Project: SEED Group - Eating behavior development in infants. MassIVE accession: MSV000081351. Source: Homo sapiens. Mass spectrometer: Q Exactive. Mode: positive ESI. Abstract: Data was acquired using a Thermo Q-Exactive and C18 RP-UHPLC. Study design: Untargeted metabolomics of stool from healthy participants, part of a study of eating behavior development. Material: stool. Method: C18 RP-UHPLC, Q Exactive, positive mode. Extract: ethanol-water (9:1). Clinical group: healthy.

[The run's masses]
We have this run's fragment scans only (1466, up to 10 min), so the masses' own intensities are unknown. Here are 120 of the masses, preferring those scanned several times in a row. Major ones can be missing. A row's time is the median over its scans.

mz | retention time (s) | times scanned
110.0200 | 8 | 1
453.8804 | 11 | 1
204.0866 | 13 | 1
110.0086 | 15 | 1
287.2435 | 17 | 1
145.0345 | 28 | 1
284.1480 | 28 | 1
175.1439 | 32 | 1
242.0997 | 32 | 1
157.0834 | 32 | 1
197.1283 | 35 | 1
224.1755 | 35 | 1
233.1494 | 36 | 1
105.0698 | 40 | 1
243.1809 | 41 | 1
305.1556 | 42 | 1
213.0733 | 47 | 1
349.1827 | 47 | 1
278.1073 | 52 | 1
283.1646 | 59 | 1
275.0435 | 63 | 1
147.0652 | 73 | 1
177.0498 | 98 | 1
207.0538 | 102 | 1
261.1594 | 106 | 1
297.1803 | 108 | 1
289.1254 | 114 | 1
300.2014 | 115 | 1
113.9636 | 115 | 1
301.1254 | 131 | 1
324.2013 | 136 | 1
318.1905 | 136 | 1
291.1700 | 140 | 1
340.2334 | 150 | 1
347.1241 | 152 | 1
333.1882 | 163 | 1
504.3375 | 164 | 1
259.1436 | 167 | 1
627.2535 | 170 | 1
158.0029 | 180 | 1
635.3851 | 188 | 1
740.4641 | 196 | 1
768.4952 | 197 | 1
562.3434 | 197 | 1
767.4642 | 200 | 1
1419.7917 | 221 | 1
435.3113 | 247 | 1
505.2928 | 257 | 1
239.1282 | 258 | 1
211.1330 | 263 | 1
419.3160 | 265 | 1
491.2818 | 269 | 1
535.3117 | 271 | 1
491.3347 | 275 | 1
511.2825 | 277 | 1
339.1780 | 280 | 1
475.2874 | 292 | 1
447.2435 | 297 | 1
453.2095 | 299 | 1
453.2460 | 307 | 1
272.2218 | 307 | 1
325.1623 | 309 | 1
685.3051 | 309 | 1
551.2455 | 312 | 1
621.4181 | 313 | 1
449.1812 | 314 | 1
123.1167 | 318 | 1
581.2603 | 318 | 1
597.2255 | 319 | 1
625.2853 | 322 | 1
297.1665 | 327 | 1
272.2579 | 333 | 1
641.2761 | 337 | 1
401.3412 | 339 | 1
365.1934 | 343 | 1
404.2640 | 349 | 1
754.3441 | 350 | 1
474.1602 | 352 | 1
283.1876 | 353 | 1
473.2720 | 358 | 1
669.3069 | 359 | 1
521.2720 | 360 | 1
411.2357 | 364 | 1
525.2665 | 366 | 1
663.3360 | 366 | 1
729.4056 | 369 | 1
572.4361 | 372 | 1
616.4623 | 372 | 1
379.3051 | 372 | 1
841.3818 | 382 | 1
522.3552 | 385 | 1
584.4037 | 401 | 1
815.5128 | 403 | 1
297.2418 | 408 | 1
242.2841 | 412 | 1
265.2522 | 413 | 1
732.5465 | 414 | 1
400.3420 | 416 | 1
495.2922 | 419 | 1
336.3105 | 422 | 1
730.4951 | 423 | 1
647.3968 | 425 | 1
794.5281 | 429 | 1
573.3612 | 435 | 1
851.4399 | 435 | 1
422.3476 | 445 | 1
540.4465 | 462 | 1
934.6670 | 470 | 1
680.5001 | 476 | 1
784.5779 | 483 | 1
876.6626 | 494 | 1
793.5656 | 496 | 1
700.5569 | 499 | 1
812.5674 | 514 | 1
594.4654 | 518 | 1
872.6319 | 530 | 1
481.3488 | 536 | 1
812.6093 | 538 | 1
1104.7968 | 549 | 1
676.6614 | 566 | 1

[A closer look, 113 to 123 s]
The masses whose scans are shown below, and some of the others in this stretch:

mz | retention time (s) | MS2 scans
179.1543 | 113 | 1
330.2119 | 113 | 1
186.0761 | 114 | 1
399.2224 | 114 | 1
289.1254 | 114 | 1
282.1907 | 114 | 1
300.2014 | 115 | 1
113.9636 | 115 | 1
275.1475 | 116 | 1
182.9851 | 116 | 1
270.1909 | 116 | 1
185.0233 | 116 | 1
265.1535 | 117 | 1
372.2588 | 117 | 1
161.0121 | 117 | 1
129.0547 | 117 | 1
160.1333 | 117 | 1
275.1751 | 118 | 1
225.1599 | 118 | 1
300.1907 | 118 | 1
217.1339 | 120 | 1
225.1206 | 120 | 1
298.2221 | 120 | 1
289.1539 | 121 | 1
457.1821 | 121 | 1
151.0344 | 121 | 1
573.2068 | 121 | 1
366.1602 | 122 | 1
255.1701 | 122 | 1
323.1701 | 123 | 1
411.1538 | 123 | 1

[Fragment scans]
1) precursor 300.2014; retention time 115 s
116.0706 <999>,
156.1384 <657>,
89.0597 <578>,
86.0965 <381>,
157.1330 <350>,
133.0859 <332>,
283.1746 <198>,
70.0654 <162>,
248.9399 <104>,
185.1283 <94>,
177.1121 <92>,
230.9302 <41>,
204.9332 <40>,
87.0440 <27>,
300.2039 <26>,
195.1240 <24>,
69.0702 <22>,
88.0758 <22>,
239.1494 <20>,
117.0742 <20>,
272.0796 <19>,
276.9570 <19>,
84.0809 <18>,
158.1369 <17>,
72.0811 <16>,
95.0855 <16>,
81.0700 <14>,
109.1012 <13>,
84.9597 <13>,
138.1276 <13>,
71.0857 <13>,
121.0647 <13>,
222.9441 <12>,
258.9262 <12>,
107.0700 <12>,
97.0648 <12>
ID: Tentative composition C13H26N5O3+. Estimated probability 0.63.
Annotated peaks: 70.0654 C4H8N+; 86.0965 C5H12N+; 116.0706 C5H10NO2+ loss of C8H16N4O; 156.1384 C9H18NO+ loss of C4H8N4O2; 157.1330 C8H17N2O+ loss of C5H9N3O2; 185.1283 C9H17N2O2+ loss of C4H9N3O; 300.2039 precursor

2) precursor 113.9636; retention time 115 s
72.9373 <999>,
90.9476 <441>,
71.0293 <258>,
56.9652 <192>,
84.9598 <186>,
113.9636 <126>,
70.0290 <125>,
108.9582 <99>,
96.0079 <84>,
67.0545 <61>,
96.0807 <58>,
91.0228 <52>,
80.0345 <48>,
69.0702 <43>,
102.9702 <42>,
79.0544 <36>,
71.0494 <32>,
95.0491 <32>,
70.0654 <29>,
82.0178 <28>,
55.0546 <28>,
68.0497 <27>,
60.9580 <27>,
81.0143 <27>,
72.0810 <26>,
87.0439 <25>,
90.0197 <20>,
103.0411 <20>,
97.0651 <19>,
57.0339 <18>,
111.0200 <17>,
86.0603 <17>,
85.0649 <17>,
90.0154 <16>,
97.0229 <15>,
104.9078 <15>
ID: Reads as iron adduct ion (FeC2H4NO+). Estimated probability 0.97.

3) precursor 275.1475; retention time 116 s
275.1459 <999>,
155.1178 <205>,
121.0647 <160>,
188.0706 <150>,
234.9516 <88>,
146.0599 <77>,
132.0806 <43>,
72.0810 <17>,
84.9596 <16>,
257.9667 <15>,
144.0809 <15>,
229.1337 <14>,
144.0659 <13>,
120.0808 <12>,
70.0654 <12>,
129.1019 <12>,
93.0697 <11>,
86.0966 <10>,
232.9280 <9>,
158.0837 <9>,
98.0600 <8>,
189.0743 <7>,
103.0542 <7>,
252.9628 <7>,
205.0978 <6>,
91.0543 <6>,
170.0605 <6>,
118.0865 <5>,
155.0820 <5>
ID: Tentative composition C11H24NaO6+. This ion alone may not settle the call.

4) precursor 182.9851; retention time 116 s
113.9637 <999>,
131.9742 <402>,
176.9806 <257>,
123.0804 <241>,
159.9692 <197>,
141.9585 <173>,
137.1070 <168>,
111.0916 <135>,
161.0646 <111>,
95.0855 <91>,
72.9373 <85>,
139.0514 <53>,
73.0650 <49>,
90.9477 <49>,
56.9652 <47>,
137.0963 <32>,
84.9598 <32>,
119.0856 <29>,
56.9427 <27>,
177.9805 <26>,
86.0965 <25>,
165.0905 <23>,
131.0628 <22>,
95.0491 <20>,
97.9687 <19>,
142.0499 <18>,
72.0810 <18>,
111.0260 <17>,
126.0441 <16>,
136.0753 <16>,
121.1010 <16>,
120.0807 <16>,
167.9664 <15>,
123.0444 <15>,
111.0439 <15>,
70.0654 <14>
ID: Likely inorganic or metal-containing ion. This scan alone may not settle the call. Estimated probability 0.78.

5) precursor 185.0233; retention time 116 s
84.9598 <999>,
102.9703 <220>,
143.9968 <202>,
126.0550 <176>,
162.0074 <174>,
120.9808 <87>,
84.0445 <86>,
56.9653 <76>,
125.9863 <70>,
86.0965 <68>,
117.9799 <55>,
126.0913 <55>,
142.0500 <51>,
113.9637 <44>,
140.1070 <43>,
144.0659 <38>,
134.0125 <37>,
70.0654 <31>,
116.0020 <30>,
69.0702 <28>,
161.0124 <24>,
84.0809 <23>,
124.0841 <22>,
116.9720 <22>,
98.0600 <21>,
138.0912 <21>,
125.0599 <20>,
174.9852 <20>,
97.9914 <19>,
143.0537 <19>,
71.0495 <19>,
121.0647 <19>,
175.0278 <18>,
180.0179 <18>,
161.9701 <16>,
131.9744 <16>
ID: Reads as calcium adduct ion (CaC5H9N2O3+). Estimated probability 0.68.

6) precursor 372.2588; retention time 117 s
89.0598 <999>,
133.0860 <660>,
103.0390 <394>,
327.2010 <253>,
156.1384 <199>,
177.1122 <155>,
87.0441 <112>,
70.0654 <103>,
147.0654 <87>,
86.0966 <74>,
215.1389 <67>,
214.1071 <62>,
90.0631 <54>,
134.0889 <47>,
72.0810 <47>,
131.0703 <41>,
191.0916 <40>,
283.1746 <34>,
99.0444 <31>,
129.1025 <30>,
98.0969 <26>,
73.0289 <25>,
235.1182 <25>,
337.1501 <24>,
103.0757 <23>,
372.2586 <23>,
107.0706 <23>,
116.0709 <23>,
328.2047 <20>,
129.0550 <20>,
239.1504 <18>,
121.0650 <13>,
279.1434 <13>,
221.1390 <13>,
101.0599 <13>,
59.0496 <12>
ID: Ion C16H38NO8+, likely [M+NH4]+ of C16H34O8; structure open. Estimated probability 0.81.
Annotated peaks: 87.0441 C4H7O2+; 89.0598 C4H9O2+; 103.0390 C4H7O3+; 131.0703 C6H11O3+; 147.0654 C6H11O4+; 156.1384 C9H18NO+; 177.1122 C8H17O4+; 327.2010 C14H31O8+ loss of C2H7N; 372.2586 precursor
Candidates for C16H34O8 [M+NH4]+, with the chance of each: CCOCCOCCOCCOCCOCCOCCOCCO (0.13); other (0.87)

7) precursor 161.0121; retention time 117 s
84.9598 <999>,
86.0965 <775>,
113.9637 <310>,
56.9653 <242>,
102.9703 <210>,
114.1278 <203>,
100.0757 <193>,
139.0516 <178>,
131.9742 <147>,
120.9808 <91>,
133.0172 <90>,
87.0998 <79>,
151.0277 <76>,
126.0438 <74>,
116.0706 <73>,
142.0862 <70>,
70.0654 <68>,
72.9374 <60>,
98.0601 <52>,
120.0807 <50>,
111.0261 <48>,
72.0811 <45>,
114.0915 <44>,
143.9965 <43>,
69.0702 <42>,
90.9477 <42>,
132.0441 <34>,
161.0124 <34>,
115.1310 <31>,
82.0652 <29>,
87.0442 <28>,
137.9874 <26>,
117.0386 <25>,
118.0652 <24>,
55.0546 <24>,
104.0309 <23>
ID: Reads as calcium adduct ion (CaC4H9O4+). Estimated probability 0.72.

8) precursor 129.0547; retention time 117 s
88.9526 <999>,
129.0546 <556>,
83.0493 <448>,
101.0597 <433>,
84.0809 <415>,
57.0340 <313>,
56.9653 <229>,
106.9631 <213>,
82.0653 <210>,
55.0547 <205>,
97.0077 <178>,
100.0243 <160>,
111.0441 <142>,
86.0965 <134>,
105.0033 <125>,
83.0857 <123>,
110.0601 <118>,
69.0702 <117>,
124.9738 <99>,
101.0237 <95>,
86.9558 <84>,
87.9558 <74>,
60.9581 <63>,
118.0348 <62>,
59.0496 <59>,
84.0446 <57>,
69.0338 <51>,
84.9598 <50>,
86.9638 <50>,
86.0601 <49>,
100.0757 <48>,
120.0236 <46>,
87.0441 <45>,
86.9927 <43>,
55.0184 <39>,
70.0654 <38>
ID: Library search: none. No formula scored well. Neutral losses: H2O to 111.0441, CO to 101.0597, CH2O2 to 83.0493, C2H2O3 to 55.0547. Fragments with one fitting formula: 111.0441 C6H7O2+, 101.0597 C5H9O2+, 101.0237 C4H5O3+, 84.0446 C4H6NO+, 83.0493 C5H7O+, 69.0702 C5H9+, 69.0338 C4H5O+, 59.0496 C3H7O+, 57.0340 C3H5O+, 55.0547 C4H7+.

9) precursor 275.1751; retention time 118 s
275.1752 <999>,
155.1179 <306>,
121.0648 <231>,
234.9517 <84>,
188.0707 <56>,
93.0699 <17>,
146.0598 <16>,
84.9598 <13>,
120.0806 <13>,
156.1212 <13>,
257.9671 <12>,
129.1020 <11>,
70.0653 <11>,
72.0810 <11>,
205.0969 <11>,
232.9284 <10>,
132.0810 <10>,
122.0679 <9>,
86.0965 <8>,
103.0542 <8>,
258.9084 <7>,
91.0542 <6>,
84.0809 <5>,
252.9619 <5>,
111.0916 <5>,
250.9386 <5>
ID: Tentative composition C16H23N2O2+. Estimated probability 0.51.
Annotated peaks: 93.0699 C7H9+ loss of C9H14N2O2; 120.0806 C8H10N+ loss of C8H13NO2; 121.0648 C8H9O+ loss of C8H14N2O; 146.0598 C9H8NO+ loss of C7H15NO; 155.1179 C8H15N2O+ loss of C8H8O; 188.0707 C11H10NO2+ loss of C5H13N; 275.1752 precursor

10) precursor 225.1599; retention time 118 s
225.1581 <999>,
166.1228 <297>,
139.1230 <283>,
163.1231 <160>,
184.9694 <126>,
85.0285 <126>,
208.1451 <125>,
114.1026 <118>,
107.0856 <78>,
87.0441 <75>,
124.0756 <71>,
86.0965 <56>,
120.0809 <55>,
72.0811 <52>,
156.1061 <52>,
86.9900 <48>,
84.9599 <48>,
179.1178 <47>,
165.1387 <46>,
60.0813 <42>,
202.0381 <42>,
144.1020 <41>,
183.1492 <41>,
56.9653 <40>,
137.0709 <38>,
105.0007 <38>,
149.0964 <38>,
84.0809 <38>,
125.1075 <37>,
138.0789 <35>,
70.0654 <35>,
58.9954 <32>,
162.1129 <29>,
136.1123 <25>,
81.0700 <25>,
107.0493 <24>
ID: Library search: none. Formula candidates: C12H21N2O2+ 0.80. Assuming C12H21N2O2+: peaks explained: 183.1492 C10H19N2O+, 179.1178 C10H15N2O+, 166.1228 C10H16NO+, 165.1387 C10H17N2+, 163.1231 C10H15N2+, 149.0964 C10H13O+, 144.1020 C7H14NO2+, 139.1230 C8H15N2+, 137.0709 C7H9N2O+, 136.1123 C9H14N+, 125.1075 C7H13N2+, 124.0756 C7H10NO+, 120.0809 C8H10N+, 107.0856 C8H11+, 107.0493 C7H7O+, 87.0441 C4H7O2+, 86.0965 C5H12N+, 85.0285 C4H5O2+, 84.0809 C5H10N+, 81.0700 C6H9+, 72.0811 C4H10N+, 70.0654 C4H8N+, 60.0813 C3H10N+. Neutral losses: C2H2O to 183.1492, C2H6O to 179.1178, C2H4O2 to 165.1387.

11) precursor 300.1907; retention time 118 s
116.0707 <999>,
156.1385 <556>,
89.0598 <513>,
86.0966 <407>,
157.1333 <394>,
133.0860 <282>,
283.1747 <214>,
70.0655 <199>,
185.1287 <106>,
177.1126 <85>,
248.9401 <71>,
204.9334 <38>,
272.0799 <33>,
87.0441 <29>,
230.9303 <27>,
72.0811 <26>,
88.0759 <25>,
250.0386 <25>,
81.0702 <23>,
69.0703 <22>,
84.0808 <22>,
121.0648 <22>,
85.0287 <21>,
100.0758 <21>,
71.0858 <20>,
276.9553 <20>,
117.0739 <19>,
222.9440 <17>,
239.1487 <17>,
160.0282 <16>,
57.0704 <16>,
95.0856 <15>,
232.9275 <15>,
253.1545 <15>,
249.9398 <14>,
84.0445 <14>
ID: Ion C14H26N3O4+, likely [M+H]+ of C14H25N3O4; structure open. Estimated probability 0.96. Class: Carboxylic acids and derivatives.
Annotated peaks: 70.0655 C4H8N+; 86.0966 C5H12N+; 116.0707 C5H10NO2+ loss of C9H16N2O2; 156.1385 C9H18NO+ loss of C5H8N2O3; 157.1333 C8H17N2O+ loss of C6H9NO3; 185.1287 C9H17N2O2+ loss of C5H9NO2
Candidates for C14H25N3O4 [M+H]+, with the chance of each: Ala-Ile-Pro, CCC(C)C(NC(=O)C(C)N)C(=O)N1CCCC1C(=O)O (0.07); Leu-Ala-Pro, CC(C)CC(N)C(=O)NC(C)C(=O)N1CCCC1C(=O)O (0.07); Ala-Leu-Pro, CC(C)CC(NC(=O)C(C)N)C(=O)N1CCCC1C(=O)O (0.03); Ile-Ala-Pro, CCC(C)C(N)C(=O)NC(C)C(=O)N1CCCC1C(=O)O (0.03); other (0.80)

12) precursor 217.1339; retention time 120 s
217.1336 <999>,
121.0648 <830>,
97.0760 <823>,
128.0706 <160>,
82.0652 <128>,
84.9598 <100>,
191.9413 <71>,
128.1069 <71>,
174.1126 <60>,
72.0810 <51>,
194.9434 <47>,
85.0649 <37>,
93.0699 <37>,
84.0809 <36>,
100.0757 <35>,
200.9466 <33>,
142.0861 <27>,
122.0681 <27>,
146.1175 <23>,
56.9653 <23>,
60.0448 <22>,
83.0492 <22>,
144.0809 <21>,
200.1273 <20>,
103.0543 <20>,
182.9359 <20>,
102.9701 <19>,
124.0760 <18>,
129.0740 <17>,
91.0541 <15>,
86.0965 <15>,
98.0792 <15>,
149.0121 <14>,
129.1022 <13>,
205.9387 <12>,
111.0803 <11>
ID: Composition C13H17N2O+; not identified further. Estimated probability 0.98.
Annotated peaks: 72.0810 C4H10N+ loss of C9H7NO; 82.0652 C5H8N+ loss of C8H9NO; 84.0809 C5H10N+ loss of C8H7NO; 85.0649 C5H9O+ loss of C8H8N2; 93.0699 C7H9+ loss of C6H8N2O; 97.0760 C5H9N2+ loss of C8H8O; 100.0757 C5H10NO+ loss of C8H7N; 121.0648 C8H9O+ loss of C5H8N2; 128.1069 C7H14NO+ loss of C6H3N; 217.1336 precursor

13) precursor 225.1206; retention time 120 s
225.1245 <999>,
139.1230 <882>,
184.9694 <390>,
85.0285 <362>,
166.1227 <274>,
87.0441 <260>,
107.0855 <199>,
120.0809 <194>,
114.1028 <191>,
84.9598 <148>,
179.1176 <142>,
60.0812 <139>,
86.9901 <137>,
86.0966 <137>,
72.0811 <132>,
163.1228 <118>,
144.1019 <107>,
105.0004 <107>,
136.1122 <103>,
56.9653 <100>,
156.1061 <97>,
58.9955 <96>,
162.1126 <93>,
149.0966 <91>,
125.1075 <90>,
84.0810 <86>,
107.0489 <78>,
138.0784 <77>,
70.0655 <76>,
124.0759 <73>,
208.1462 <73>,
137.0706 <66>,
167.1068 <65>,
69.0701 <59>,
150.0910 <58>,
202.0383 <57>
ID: Tentative composition C11H17N2O3+. Estimated probability 0.83.
Annotated peaks: 60.0812 C3H10N+ loss of C8H7NO3; 69.0701 C5H9+ loss of C6H8N2O3; 70.0655 C4H8N+ loss of C7H9NO3; 72.0811 C4H10N+ loss of C7H7NO3; 84.0810 C5H10N+ loss of C6H7NO3; 85.0285 C4H5O2+ loss of C7H12N2O; 86.0966 C5H12N+ loss of C6H5NO3; 87.0441 C4H7O2+ loss of C7H10N2O; 107.0489 C7H7O+ loss of C4H10N2O2; 107.0855 C8H11+ loss of C3H6N2O3; 120.0809 C8H10N+ loss of C3H7NO3; 124.0759 C7H10NO+ loss of C4H7NO2; 125.1075 C7H13N2+ loss of C4H4O3; 136.1122 C9H14N+ loss of C2H3NO3; 137.0706 C7H9N2O+ loss of C4H8O2; 139.1230 C8H15N2+ loss of C3H2O3; 144.1019 C7H14NO2+ loss of C4H3NO; 149.0966 C10H13O+ loss of CH4N2O2; 150.0910 C9H12NO+ loss of C2H5NO2; 163.1228 C10H15N2+ loss of CH2O3; 166.1227 C10H16NO+ loss of CHNO2; 167.1068 C10H15O2+ loss of CH2N2O; 179.1176 C10H15N2O+ loss of CH2O2; 225.1245 precursor

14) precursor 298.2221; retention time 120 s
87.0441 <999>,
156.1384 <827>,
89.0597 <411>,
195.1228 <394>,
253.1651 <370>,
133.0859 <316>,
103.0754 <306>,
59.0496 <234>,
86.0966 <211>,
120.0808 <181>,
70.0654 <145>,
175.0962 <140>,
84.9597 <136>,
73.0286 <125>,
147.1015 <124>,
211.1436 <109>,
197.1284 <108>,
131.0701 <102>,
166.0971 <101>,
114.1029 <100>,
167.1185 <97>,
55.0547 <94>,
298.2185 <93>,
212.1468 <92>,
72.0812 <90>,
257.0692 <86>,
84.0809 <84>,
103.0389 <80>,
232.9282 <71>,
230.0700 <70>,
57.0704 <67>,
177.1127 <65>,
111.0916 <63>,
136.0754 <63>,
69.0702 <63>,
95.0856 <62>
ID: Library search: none. No formula scored well. Neutral losses: C2H7N to 253.1651. Fragments with one fitting formula: 166.0971 C8H12N3O+, 111.0916 C6H11N2+, 95.0856 C7H11+, 89.0597 C4H9O2+, 87.0441 C4H7O2+, 86.0966 C5H12N+, 84.0809 C5H10N+, 73.0286 C3H5O2+, 72.0812 C4H10N+, 70.0654 C4H8N+, 69.0702 C5H9+, 59.0496 C3H7O+, 57.0704 C4H9+, 55.0547 C4H7+. Often a marker: 89.0597 (polyethylene glycol unit), 86.0966 (leucine or isoleucine immonium); isomers are possible.

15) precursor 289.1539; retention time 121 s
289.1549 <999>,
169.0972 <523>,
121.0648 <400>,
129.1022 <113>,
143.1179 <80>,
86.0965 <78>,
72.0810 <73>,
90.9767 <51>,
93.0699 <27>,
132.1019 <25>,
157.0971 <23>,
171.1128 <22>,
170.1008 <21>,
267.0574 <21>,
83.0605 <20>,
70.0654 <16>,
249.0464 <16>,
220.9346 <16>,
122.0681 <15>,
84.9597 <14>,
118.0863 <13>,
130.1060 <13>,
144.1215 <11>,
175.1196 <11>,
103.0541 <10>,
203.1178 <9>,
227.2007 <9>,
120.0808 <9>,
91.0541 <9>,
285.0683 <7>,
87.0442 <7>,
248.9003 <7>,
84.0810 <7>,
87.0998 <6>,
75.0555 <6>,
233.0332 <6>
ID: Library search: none. Formula candidates: C16H21N2O3+ 0.43. Fragments with one fitting formula: 169.0972 C8H13N2O2+, 143.1179 C7H15N2O+, 129.1022 C6H13N2O+, 121.0648 C8H9O+, 93.0699 C7H9+, 86.0965 C5H12N+, 72.0810 C4H10N+.

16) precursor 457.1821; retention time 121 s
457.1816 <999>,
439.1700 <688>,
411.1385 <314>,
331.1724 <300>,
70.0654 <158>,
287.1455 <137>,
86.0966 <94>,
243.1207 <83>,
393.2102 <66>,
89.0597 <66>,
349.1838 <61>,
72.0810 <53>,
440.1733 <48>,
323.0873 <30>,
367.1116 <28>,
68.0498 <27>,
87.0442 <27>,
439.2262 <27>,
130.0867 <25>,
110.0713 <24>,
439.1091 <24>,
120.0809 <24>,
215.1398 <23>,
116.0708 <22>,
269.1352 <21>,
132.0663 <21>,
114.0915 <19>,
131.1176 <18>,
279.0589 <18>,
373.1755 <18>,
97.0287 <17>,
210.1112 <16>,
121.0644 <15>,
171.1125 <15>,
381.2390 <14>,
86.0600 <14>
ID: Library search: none. No formula scored well. Fragments with one fitting formula: 89.0597 C4H9O2+, 86.0966 C5H12N+, 72.0810 C4H10N+, 70.0654 C4H8N+. Often a marker: 70.0654 (proline immonium); isomers are possible.

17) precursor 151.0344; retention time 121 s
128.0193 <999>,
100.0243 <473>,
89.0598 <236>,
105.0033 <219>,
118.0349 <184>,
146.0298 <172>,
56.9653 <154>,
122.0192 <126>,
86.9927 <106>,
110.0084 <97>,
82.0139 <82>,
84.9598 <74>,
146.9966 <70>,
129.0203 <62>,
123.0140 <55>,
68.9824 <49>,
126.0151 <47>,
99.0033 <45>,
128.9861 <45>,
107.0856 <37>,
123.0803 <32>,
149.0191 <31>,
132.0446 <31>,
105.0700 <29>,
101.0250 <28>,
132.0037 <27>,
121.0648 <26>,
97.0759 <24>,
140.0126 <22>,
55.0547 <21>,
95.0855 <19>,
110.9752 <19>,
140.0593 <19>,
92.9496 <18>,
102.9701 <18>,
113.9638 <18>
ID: Reads as magnesium adduct ion (MgC5H7N2O2+). Estimated probability 0.79.

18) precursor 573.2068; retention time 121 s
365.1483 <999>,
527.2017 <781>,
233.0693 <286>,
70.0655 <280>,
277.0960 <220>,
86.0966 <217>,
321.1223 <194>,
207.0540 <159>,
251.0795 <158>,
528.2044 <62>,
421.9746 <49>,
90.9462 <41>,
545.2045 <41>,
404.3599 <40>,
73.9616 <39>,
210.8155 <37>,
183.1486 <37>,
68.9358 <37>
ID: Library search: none. No formula scored well. Neutral losses: CH2O2 to 527.2017. Fragments with one fitting formula: 86.0966 C5H12N+, 70.0655 C4H8N+. Often a marker: 86.0966 (leucine or isoleucine immonium), 70.0655 (proline immonium); isomers are possible.

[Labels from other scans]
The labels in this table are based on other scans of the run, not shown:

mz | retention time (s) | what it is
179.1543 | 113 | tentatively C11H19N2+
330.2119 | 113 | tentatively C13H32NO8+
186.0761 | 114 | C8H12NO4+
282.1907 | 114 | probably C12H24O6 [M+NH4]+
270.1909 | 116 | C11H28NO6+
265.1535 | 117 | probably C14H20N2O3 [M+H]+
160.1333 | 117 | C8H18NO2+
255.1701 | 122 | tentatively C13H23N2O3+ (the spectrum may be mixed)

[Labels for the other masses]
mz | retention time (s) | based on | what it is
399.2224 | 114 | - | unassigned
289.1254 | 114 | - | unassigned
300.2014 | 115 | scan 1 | tentatively C13H26N5O3+
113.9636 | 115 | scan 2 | probably an iron adduct ion
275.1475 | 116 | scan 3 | tentatively C11H24NaO6+
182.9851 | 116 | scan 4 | probably an inorganic or metal-containing ion
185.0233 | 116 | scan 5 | probably a calcium adduct ion
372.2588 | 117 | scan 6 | probably C16H34O8 [M+NH4]+
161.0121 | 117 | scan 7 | probably a calcium adduct ion
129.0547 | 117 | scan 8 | unassigned
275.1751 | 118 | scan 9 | tentatively C16H23N2O2+
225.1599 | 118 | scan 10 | unassigned
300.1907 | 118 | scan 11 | probably C14H25N3O4 [M+H]+
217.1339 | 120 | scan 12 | C13H17N2O+
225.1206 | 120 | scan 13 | tentatively C11H17N2O3+
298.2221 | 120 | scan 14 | unassigned
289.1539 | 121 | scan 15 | unassigned
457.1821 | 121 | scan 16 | unassigned
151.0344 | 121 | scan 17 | probably a magnesium adduct ion
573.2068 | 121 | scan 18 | unassigned
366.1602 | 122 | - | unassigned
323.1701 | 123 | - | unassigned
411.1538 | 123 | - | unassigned